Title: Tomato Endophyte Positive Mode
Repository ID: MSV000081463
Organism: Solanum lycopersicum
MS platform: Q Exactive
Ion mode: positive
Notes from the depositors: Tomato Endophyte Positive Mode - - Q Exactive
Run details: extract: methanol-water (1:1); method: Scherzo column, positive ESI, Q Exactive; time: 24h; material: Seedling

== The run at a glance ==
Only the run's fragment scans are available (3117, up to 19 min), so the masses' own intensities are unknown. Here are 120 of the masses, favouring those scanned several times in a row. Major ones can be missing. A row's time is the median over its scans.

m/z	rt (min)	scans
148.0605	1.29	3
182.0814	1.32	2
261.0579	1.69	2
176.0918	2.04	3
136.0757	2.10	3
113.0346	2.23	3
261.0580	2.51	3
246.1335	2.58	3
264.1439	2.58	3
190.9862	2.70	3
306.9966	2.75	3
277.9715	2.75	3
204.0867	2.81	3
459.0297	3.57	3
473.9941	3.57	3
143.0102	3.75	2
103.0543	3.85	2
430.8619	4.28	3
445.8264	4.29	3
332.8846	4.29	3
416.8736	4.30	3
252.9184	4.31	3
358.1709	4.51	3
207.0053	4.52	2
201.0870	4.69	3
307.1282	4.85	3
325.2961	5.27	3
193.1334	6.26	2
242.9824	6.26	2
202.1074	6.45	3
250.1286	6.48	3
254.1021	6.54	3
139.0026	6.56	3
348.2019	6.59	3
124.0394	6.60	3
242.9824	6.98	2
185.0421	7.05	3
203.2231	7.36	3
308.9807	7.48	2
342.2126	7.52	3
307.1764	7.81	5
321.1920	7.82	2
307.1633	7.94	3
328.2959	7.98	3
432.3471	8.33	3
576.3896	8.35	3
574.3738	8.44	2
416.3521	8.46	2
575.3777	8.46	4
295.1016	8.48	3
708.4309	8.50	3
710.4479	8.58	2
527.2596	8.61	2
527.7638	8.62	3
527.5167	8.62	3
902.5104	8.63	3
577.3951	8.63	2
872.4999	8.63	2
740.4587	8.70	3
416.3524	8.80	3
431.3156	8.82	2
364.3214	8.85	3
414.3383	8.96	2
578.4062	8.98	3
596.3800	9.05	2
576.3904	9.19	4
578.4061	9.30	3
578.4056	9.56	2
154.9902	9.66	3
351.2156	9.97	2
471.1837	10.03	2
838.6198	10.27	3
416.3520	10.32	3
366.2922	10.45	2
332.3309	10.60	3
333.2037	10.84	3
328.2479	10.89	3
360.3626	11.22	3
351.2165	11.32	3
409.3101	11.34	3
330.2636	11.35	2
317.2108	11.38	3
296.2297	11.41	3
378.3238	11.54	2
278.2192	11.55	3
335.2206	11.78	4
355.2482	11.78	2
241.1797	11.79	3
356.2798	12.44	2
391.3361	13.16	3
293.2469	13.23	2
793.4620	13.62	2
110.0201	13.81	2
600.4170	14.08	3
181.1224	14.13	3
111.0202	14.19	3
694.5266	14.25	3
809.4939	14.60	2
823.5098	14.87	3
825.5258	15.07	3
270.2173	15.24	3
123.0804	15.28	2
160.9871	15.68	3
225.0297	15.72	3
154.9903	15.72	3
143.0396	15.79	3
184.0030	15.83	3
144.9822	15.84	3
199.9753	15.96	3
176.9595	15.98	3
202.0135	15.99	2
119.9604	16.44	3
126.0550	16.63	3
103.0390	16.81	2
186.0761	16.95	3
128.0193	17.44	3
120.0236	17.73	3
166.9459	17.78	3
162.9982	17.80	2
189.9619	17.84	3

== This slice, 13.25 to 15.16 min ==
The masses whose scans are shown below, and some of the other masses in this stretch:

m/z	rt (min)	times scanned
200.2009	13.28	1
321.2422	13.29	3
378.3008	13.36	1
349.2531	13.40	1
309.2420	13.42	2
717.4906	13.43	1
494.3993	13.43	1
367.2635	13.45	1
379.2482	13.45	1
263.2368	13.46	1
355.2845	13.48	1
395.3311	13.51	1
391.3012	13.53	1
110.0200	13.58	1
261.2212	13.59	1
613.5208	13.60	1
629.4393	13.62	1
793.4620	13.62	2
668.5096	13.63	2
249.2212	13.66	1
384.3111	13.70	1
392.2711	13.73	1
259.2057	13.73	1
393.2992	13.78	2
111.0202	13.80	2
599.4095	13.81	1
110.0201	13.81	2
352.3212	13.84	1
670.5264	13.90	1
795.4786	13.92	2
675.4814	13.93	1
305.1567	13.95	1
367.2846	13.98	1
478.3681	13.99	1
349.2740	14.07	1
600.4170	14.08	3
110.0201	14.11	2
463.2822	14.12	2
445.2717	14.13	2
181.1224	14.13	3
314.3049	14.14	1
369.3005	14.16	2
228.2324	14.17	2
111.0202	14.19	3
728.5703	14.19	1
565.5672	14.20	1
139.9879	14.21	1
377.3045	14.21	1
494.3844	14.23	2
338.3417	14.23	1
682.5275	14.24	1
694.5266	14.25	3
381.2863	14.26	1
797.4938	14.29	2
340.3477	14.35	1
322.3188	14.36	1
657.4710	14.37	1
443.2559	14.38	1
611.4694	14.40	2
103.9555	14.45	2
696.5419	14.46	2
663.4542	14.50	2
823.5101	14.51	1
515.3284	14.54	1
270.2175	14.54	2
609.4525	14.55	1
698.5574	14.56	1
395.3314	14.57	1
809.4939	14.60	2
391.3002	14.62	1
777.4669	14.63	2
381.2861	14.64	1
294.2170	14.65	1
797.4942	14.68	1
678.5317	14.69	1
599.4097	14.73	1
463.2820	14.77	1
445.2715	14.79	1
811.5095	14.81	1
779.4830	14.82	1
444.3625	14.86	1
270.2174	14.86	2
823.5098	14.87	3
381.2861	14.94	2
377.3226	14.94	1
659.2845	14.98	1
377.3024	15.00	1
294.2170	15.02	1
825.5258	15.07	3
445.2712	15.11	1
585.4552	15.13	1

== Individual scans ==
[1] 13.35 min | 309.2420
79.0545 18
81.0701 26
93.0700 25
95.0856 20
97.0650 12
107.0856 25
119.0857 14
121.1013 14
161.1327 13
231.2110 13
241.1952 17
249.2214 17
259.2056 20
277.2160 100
Probably FA 18:3;O methyl ester, C19H32O3, as [M+H]+.
Assigned peaks: 79.0545 C6H7+; 81.0701 C6H9+; 93.0700 C7H9+; 95.0856 C7H11+; 97.0650 C6H9O+; 107.0856 C8H11+; 119.0857 C9H11+; 121.1013 C9H13+; 161.1327 C12H17+; 231.2110 C17H27+ (loss of C2H6O3); 241.1952 C18H25+; 249.2214 C17H29O+ (loss of C2H4O2); 259.2056 C18H27O+; 277.2160 C18H29O2+ (loss of CH4O)

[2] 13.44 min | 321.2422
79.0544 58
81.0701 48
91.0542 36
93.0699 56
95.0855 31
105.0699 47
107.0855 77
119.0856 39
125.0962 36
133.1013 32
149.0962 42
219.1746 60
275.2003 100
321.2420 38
Tentatively the lipid FA 18:4;O ethyl ester (C20H32O3, [M+H]+).
Assigned peaks: 79.0544 C6H7+; 81.0701 C6H9+; 91.0542 C7H7+; 93.0699 C7H9+; 95.0855 C7H11+; 105.0699 C8H9+; 107.0855 C8H11+; 119.0856 C9H11+; 125.0962 C8H13O+; 133.1013 C10H13+; 149.0962 C10H13O+; 219.1746 C15H23O+; 275.2003 C18H27O2+ (loss of C2H6O); 321.2420 C20H33O3+ precursor

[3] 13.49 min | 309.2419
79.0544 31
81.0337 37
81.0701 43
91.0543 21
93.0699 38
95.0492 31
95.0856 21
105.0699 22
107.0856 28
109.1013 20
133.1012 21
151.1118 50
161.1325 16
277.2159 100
Probably FA 18:3;O methyl ester, C19H32O3, as [M+H]+.
Assigned peaks: 79.0544 C6H7+; 81.0337 C5H5O+; 81.0701 C6H9+; 91.0543 C7H7+; 93.0699 C7H9+; 95.0492 C6H7O+; 95.0856 C7H11+; 105.0699 C8H9+; 107.0856 C8H11+; 109.1013 C8H13+; 133.1012 C10H13+; 151.1118 C10H15O+; 161.1325 C12H17+; 277.2159 C18H29O2+ (loss of CH4O)

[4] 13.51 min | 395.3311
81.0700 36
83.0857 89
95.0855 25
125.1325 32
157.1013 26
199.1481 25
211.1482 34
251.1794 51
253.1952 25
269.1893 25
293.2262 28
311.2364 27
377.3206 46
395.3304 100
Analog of Ergosterol (CC(C)C(C)C=CC(C)C1CCC2C3=CC=C4CC(O)CCC4(C)C3CCC21C); mass difference -2.0157, -H2. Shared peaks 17, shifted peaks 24. So [M+H]+ of C28H42O. Suggests two fewer hydrogens (one more ring or double bond). The formula is firmer than the structure.
Assigned peaks: 81.0700 C6H9+; 83.0857 C6H11+; 95.0855 C7H11+; 125.1325 C9H17+; 157.1013 C12H13+; 199.1481 C15H19+; 211.1482 C16H19+; 251.1794 C19H23+; 253.1952 C19H25+; 269.1893 C19H25O+; 293.2262 C22H29+; 311.2364 C22H31O+ (loss of C6H12); 377.3206 C28H41+ (loss of H2O); 395.3304 C28H43O+ precursor

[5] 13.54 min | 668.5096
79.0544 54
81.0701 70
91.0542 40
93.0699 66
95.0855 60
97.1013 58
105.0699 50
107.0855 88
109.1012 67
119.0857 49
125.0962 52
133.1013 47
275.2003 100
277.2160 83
Ranked ion formulas (unconfirmed): C38H70NO8+, score 0.85. If right, neutral C38H69NO8, [M+H]+. If C38H70NO8+: peaks explained: 277.2160 C18H29O2+, 275.2003 C18H27O2+, 133.1013 C10H13+, 125.0962 C8H13O+, 119.0857 C9H11+, 109.1012 C8H13+, 107.0855 C8H11+, 105.0699 C8H9+, 97.1013 C7H13+, 95.0855 C7H11+, 93.0699 C7H9+, 91.0542 C7H7+, 81.0701 C6H9+, 79.0544 C6H7+.

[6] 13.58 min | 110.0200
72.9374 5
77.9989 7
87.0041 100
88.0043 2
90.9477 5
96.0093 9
Likely inorganic or metal-containing ion.

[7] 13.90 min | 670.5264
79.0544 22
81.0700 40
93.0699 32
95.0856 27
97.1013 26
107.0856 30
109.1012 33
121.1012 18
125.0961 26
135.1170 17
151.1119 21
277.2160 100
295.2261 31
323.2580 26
Ranked ion formulas (unconfirmed): C38H72NO8+, score 0.63. If right, neutral C38H71NO8, [M+H]+. If C38H72NO8+: fragments: 323.2580 C20H35O3+, 295.2261 C18H31O3+, 277.2160 C18H29O2+, 151.1119 C10H15O+, 135.1170 C10H15+, 125.0961 C8H13O+, 121.1012 C9H13+, 109.1012 C8H13+, 107.0856 C8H11+, 97.1013 C7H13+, 95.0856 C7H11+, 93.0699 C7H9+, 81.0700 C6H9+, 79.0544 C6H7+.

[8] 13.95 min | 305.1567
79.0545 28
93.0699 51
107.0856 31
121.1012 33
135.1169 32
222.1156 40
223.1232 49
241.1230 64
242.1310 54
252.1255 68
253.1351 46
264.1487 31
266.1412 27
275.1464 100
Losses from the precursor: CH2O to 275.1464. Low-mass fragments fit 135.1169 C10H15+, 121.1012 C9H13+, 107.0856 C8H11+, 93.0699 C7H9+, 79.0545 C6H7+.

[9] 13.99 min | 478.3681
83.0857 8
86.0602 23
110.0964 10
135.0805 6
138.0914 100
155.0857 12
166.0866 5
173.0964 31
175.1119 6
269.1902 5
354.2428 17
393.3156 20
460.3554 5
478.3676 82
Best ion formula, uncertain: C32H48NO2+.
Assigned peaks: 83.0857 C6H11+; 86.0602 C4H8NO+; 110.0964 C7H12N+; 135.0805 C9H11O+; 138.0914 C8H12NO+; 155.0857 C12H11+; 166.0866 C9H12NO2+; 173.0964 C12H13O+; 175.1119 C12H15O+; 269.1902 C19H25O+; 354.2428 C23H32NO2+; 393.3156 C28H41O+ (loss of C4H7NO); 478.3676 C32H48NO2+ precursor

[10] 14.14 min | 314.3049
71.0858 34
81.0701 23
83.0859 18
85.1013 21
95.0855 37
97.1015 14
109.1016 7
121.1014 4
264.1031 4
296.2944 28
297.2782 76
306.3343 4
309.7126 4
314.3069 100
Formula C19H39NO2, ion [M+H]+. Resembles Heptadecanoyl Ethanolamide (CCCCCCCCCCCCCCCCC(=O)NCCO) but not peak for peak; possibly an isomer. Shorthand NAE 17:0. Branching and double-bond position are not determined by this spectrum. Belongs to Organic nitrogen compounds > Organonitrogen compounds.
Assigned peaks: 71.0858 C5H11+; 81.0701 C6H9+; 83.0859 C6H11+; 85.1013 C6H13+; 95.0855 C7H11+; 97.1015 C7H13+; 109.1016 C8H13+; 296.2944 C19H38NO+ (loss of H2O); 297.2782 C19H37O2+ (loss of NH3); 314.3069 C19H40NO2+ precursor

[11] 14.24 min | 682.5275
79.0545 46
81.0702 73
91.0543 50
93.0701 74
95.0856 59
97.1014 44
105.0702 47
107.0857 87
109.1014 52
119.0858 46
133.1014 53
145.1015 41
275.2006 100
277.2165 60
Ranked ion formulas (unconfirmed): C39H72NO8+, score 0.28. Low-mass fragments fit 145.1015 C11H13+, 133.1014 C10H13+, 119.0858 C9H11+, 109.1014 C8H13+, 107.0857 C8H11+, 105.0702 C8H9+, 97.1014 C7H13+, 95.0856 C7H11+, 93.0701 C7H9+, 91.0543 C7H7+, 81.0702 C6H9+, 79.0545 C6H7+. Possible markers: 91.0543 (benzyl or tropylium).

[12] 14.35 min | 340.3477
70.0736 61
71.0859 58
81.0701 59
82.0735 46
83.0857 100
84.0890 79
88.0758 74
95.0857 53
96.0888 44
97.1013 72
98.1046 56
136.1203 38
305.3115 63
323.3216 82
Losses from the precursor: NH3 to 323.3216, H2O + NH3 to 305.3115. Low-mass fragments fit 97.1013 C7H13+, 95.0857 C7H11+, 88.0758 C4H10NO+, 83.0857 C6H11+, 81.0701 C6H9+, 71.0859 C5H11+.

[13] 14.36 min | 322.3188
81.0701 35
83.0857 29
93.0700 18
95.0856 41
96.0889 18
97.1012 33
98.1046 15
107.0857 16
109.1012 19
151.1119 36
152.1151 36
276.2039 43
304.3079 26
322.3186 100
Composition C22H41O+; not identified further. The selected precursor is its M+1 isotope peak.

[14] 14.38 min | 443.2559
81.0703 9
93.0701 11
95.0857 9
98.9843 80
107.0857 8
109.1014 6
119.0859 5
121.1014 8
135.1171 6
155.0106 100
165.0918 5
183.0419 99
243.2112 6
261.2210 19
Ranked ion formulas (unconfirmed): C23H40O6P+, score 0.70. If right, neutral C23H39O6P, [M+H]+. If C23H40O6P+: fragment formulas: 261.2210 C18H29O+, 243.2112 C18H27+, 183.0419 C5H12O5P+, 165.0918 C10H13O2+, 155.0106 C3H8O5P+, 135.1171 C10H15+, 121.1014 C9H13+, 119.0859 C9H11+, 109.1014 C8H13+, 107.0857 C8H11+, 98.9843 H4O4P+, 95.0857 C7H11+, 93.0701 C7H9+, 81.0703 C6H9+.

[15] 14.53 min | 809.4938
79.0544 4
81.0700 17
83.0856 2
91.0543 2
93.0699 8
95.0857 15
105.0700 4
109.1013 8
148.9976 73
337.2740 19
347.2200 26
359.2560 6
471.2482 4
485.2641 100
Low-mass fragments fit 109.1013 C8H13+, 95.0857 C7H11+, 93.0699 C7H9+, 81.0700 C6H9+.

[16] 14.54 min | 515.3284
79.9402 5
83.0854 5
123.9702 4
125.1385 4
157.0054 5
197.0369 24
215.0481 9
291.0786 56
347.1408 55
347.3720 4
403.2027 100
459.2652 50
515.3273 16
C31H48O4P+; most likely C31H47O4P as [M+H]+. No structure assigned.
Assigned peaks: 83.0854 C6H11+; 157.0054 C6H6O3P+; 197.0369 C9H10O3P+; 291.0786 C15H16O4P+; 347.1408 C19H24O4P+; 403.2027 C23H32O4P+; 459.2652 C27H40O4P+ (loss of C4H8); 515.3273 C31H48O4P+ precursor

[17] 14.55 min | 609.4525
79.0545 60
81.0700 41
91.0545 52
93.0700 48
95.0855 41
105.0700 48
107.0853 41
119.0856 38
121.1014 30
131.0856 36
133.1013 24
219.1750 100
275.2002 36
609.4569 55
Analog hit: DG 36:6 | [M+H-H2O]+ | delta +13.9793 | +O -H2. (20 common, 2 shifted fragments) That gives C39H61O5+. The scaffold is a hypothesis.
Assigned peaks: 79.0545 C6H7+; 81.0700 C6H9+; 91.0545 C7H7+; 93.0700 C7H9+; 95.0855 C7H11+; 105.0700 C8H9+; 107.0853 C8H11+; 119.0856 C9H11+; 121.1014 C9H13+; 131.0856 C10H11+; 133.1013 C10H13+; 275.2002 C18H27O2+; 609.4569 C39H61O5+ precursor

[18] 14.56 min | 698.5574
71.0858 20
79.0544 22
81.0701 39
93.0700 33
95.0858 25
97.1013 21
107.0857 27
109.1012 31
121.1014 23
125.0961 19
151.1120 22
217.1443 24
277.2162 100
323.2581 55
Ranked ion formulas (unconfirmed): C40H76NO8+, score 0.83. If right, neutral C40H75NO8, [M+H]+. If C40H76NO8+: assigned product ions: 323.2581 C20H35O3+, 277.2162 C18H29O2+, 217.1443 C11H21O4+, 151.1120 C10H15O+, 125.0961 C8H13O+, 121.1014 C9H13+, 109.1012 C8H13+, 107.0857 C8H11+, 97.1013 C7H13+, 95.0858 C7H11+, 93.0700 C7H9+, 81.0701 C6H9+, 79.0544 C6H7+, 71.0858 C5H11+.

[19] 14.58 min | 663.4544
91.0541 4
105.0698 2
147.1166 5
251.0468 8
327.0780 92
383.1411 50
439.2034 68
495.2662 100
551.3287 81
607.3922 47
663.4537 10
Ranked ion formulas (unconfirmed): C42H64O4P+, score 0.47. Losses from the precursor: C4H8 to 607.3922. Low-mass fragments fit 147.1166 C11H15+.

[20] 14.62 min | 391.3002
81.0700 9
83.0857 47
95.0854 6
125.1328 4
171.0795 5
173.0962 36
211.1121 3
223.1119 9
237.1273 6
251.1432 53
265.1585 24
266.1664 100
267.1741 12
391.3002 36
Ranked ion formulas (unconfirmed): C28H39O+, score 0.87. If C28H39O+: fragment formulas: 267.1741 C19H23O+, 265.1585 C19H21O+, 251.1432 C18H19O+, 237.1273 C17H17O+, 223.1119 C16H15O+, 173.0962 C12H13O+, 95.0854 C7H11+, 83.0857 C6H11+, 81.0700 C6H9+.

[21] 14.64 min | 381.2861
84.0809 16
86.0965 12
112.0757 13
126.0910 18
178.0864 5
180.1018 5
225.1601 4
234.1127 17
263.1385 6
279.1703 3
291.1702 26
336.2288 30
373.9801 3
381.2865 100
Ranked ion formulas (unconfirmed): C20H37N4O3+, score 0.27. Losses from the precursor: C2H7N to 336.2288. Low-mass fragments fit 112.0757 C6H10NO+, 86.0965 C5H12N+, 84.0809 C5H10N+. Possible markers: 86.0965 (leucine or isoleucine immonium), 84.0809 (lysine or pipecolate immonium).

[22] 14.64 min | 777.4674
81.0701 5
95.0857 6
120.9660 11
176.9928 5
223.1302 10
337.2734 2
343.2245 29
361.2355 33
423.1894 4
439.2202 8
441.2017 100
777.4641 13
Low-mass fragments fit 95.0857 C7H11+, 81.0701 C6H9+.

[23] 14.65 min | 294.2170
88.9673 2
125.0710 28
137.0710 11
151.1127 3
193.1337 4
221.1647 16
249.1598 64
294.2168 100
Ranked ion formulas (unconfirmed): C16H28N3O2+, score 0.64. If C16H28N3O2+: peaks explained: 249.1598 C14H21N2O2+, 221.1647 C13H21N2O+, 193.1337 C11H17N2O+, 137.0710 C7H9N2O+, 125.0710 C6H9N2O+. Losses from the precursor: C2H7N to 249.1598.

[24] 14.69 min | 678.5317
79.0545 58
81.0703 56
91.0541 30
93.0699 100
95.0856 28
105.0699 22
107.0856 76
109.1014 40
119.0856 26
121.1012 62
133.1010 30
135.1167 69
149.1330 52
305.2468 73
Ranked ion formulas (unconfirmed): C40H72NO7+, score 0.62. If right, neutral C40H71NO7, [M+H]+. If C40H72NO7+: fragments: 305.2468 C20H33O2+, 149.1330 C11H17+, 135.1167 C10H15+, 133.1010 C10H13+, 121.1012 C9H13+, 119.0856 C9H11+, 109.1014 C8H13+, 107.0856 C8H11+, 105.0699 C8H9+, 95.0856 C7H11+, 93.0699 C7H9+, 91.0541 C7H7+, 81.0703 C6H9+, 79.0545 C6H7+.

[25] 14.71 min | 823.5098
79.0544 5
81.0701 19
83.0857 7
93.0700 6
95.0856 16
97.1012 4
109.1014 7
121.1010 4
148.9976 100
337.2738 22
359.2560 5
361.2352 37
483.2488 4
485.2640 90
Low-mass fragments fit 109.1014 C8H13+, 95.0856 C7H11+, 93.0700 C7H9+, 83.0857 C6H11+, 81.0701 C6H9+.

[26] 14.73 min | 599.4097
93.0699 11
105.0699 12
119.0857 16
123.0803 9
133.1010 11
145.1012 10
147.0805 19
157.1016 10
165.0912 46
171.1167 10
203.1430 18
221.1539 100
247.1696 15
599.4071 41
Best ion formula, uncertain: C40H55O4+.
Assigned peaks: 93.0699 C7H9+; 105.0699 C8H9+; 119.0857 C9H11+; 123.0803 C8H11O+; 133.1010 C10H13+; 145.1012 C11H13+; 147.0805 C10H11O+; 157.1016 C12H13+; 165.0912 C10H13O2+; 171.1167 C13H15+; 203.1430 C14H19O+; 221.1539 C14H21O2+; 247.1696 C16H23O2+; 599.4071 C40H55O4+ precursor

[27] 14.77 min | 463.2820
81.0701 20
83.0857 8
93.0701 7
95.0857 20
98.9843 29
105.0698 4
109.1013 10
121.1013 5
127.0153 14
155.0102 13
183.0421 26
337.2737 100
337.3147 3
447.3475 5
C23H44O7P+; most likely C23H43O7P as [M+H]+. No structure assigned. Likely class: Glycerophospholipids.
Candidates for C23H43O7P [M+H]+, with the chance of each: CCCCCC=CCC=CCCCCCCCC(=O)OCC(O)COP(=O)(O)OCC: 0.50; CCCCCC=CCC=CCCCCCCCC(=O)OC(CO)COP(=O)(O)OCC (in silico): 0.03; not listed: 0.47
Assigned peaks: 81.0701 C6H9+; 83.0857 C6H11+; 93.0701 C7H9+; 95.0857 C7H11+; 98.9843 H4O4P+; 109.1013 C8H13+; 121.1013 C9H13+; 127.0153 C2H8O4P+; 155.0102 C3H8O5P+; 183.0421 C5H12O5P+; 337.2737 C21H37O3+

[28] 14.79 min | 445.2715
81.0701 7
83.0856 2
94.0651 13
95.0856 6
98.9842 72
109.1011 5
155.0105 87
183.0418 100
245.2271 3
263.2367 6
Elutes with scan 27, and together they fit one molecule, C23H43O7P, as [M+H]+ there and [M+H-H2O]+ here. That would make the ion C23H42O6P+.
Assigned peaks: 81.0701 C6H9+; 95.0856 C7H11+; 98.9842 H4O4P+; 109.1011 C8H13+; 155.0105 C3H8O5P+; 183.0418 C5H12O5P+; 263.2367 C18H31O+

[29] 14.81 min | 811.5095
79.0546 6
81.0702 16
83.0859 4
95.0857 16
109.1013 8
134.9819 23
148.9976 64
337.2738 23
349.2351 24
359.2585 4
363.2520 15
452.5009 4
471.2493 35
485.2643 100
Low-mass fragments fit 109.1013 C8H13+, 95.0857 C7H11+, 81.0702 C6H9+, 79.0546 C6H7+.

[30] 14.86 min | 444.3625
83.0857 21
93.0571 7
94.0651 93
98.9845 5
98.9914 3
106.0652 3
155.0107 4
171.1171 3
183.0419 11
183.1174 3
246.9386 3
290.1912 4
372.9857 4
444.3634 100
Ranked ion formulas (unconfirmed): C32H46N+, score 0.76. If C32H46N+: fragments: 290.1912 C21H24N+, 94.0651 C6H8N+, 83.0857 C6H11+.

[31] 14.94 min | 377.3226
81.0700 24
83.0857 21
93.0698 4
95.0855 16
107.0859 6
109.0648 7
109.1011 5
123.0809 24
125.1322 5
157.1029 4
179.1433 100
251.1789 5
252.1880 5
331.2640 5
Low-mass fragments fit 123.0809 C8H11O+, 109.1011 C8H13+, 109.0648 C7H9O+, 107.0859 C8H11+, 95.0855 C7H11+, 83.0857 C6H11+, 81.0700 C6H9+.

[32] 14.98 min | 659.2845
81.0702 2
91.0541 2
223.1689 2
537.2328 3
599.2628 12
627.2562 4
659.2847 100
C37H40N4NaO6+; most likely C37H40N4O6 as [M+Na]+. No structure assigned. Likely class: Tetrapyrroles and derivatives. This ion alone may not settle the call.
Assigned peaks: 81.0702 C6H9+; 91.0541 C7H7+; 223.1689 C14H23O2+; 599.2628 C35H36N4NaO4+ (loss of C2H4O2); 627.2562 C36H36N4NaO5+ (loss of CH4O); 659.2847 C37H40N4NaO6+ precursor

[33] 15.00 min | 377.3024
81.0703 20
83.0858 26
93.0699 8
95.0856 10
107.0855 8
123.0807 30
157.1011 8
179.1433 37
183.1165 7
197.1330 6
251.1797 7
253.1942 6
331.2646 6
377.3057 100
Best ion formula, uncertain: C24H41O3+.
Assigned peaks: 81.0703 C6H9+; 83.0858 C6H11+; 93.0699 C7H9+; 95.0856 C7H11+; 107.0855 C8H11+; 123.0807 C8H11O+; 157.1011 C12H13+; 179.1433 C12H19O+; 183.1165 C14H15+; 197.1330 C15H17+; 331.2646 C22H35O2+ (loss of C2H6O); 377.3057 C24H41O3+ precursor

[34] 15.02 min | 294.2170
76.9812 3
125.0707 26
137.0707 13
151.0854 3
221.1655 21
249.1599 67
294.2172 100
Ranked ion formulas (unconfirmed): C16H28N3O2+, score 0.56. If C16H28N3O2+: peaks explained: 249.1599 C14H21N2O2+, 221.1655 C13H21N2O+, 137.0707 C7H9N2O+, 125.0707 C6H9N2O+. Losses from the precursor: C2H7N to 249.1599.

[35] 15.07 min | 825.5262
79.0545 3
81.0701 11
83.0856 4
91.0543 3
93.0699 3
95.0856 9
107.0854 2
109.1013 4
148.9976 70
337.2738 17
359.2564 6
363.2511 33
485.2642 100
Low-mass fragments fit 95.0856 C7H11+, 81.0701 C6H9+.

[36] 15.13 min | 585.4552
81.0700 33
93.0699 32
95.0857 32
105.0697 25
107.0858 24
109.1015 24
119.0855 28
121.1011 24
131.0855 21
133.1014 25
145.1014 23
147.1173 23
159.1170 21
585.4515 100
Ranked ion formulas (unconfirmed): C34H65O5S+, score 0.21. Low-mass fragments fit 159.1170 C12H15+, 147.1173 C11H15+, 145.1014 C11H13+, 133.1014 C10H13+, 131.0855 C10H11+, 121.1011 C9H13+, 119.0855 C9H11+, 109.1015 C8H13+, 107.0858 C8H11+, 105.0697 C8H9+, 95.0857 C7H11+, 93.0699 C7H9+, 81.0700 C6H9+.

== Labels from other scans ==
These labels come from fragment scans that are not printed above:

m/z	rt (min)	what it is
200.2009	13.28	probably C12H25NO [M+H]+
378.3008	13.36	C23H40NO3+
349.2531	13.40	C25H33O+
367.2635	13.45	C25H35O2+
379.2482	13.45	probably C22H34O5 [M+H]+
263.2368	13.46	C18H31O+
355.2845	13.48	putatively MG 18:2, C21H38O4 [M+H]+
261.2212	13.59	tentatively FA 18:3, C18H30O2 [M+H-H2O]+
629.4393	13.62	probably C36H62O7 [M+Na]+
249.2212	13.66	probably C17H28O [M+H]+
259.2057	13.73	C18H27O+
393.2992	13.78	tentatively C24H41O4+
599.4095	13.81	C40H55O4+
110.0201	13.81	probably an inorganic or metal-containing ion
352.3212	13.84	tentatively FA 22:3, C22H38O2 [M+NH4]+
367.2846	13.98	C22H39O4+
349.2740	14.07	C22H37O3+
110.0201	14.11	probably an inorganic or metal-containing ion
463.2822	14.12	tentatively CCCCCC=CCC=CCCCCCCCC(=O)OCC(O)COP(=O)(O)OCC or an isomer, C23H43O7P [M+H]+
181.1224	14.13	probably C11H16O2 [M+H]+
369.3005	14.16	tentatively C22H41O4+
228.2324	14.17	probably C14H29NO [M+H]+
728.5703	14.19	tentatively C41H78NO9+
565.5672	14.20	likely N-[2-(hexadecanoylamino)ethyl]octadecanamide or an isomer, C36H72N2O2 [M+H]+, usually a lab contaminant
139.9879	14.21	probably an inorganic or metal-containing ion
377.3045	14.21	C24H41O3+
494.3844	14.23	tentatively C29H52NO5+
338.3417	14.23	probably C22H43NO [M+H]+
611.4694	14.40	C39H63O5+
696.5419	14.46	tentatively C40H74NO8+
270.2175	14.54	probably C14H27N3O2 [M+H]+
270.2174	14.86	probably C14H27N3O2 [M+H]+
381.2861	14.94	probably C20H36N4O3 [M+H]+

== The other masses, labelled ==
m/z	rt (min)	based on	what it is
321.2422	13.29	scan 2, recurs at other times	tentatively FA 18:4;O ethyl ester, C20H32O3 [M+H]+ (perhaps background, or a peak's tail)
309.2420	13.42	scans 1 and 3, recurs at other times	likely FA 18:3;O methyl ester, C19H32O3 [M+H]+ (perhaps background, or a peak's tail)
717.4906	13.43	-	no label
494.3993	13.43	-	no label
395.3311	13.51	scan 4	probably C28H42O [M+H]+
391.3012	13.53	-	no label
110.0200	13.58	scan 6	probably an inorganic or metal-containing ion
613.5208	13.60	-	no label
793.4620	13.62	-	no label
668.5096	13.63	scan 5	no label
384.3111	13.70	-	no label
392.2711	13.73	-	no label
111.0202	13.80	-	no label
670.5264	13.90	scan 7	no label
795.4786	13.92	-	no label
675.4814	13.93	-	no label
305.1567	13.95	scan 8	no label
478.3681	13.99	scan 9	tentatively C32H48NO2+
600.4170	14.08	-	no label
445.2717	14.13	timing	probably [M+H-H2O]+ of the molecule that gives 463.2822 (tentatively CCCCCC=CCC=CCCCCCCCC(=O)OCC(O)COP(=O)(O)OCC or an isomer)
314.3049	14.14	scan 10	tentatively Heptadecanoyl Ethanolamide or an isomer, C19H39NO2 [M+H]+
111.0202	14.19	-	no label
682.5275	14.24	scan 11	no label
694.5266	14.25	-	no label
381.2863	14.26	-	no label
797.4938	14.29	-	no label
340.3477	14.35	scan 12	no label
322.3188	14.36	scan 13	perhaps an isotope peak of C22H41O+
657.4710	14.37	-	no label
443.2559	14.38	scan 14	no label
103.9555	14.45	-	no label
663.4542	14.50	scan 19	no label
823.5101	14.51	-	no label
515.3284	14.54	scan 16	probably C31H47O4P [M+H]+
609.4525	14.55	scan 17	C39H61O5+
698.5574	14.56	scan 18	no label
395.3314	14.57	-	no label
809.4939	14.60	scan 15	no label
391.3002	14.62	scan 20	no label
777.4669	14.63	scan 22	no label
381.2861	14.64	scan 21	no label
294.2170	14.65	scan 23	no label
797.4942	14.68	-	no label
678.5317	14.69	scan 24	no label
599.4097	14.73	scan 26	tentatively C40H55O4+
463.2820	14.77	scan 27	probably C23H43O7P [M+H]+
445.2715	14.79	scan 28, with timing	probably [M+H-H2O]+ of the molecule that gives 463.2820 (C23H43O7P)
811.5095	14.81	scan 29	no label
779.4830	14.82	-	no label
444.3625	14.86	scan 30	no label
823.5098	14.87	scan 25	no label
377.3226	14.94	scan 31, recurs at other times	no label (perhaps background, or a peak's tail)
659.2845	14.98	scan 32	probably C37H40N4O6 [M+Na]+
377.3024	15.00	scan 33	tentatively C24H41O3+
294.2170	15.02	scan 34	no label
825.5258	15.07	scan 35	no label
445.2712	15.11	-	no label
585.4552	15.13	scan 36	no label

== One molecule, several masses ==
- At 14.12 min, 2 masses probably come from one molecule, tentatively CCCCCC=CCC=CCCCCCCCC(=O)OCC(O)COP(=O)(O)OCC or an isomer (C23H43O7P): 463.2822 [M+H]+ and 445.2717 [M+H-H2O]+.
- At 14.77 min, 2 masses probably come from one molecule, C23H43O7P: 463.2820 [M+H]+ and 445.2715 [M+H-H2O]+.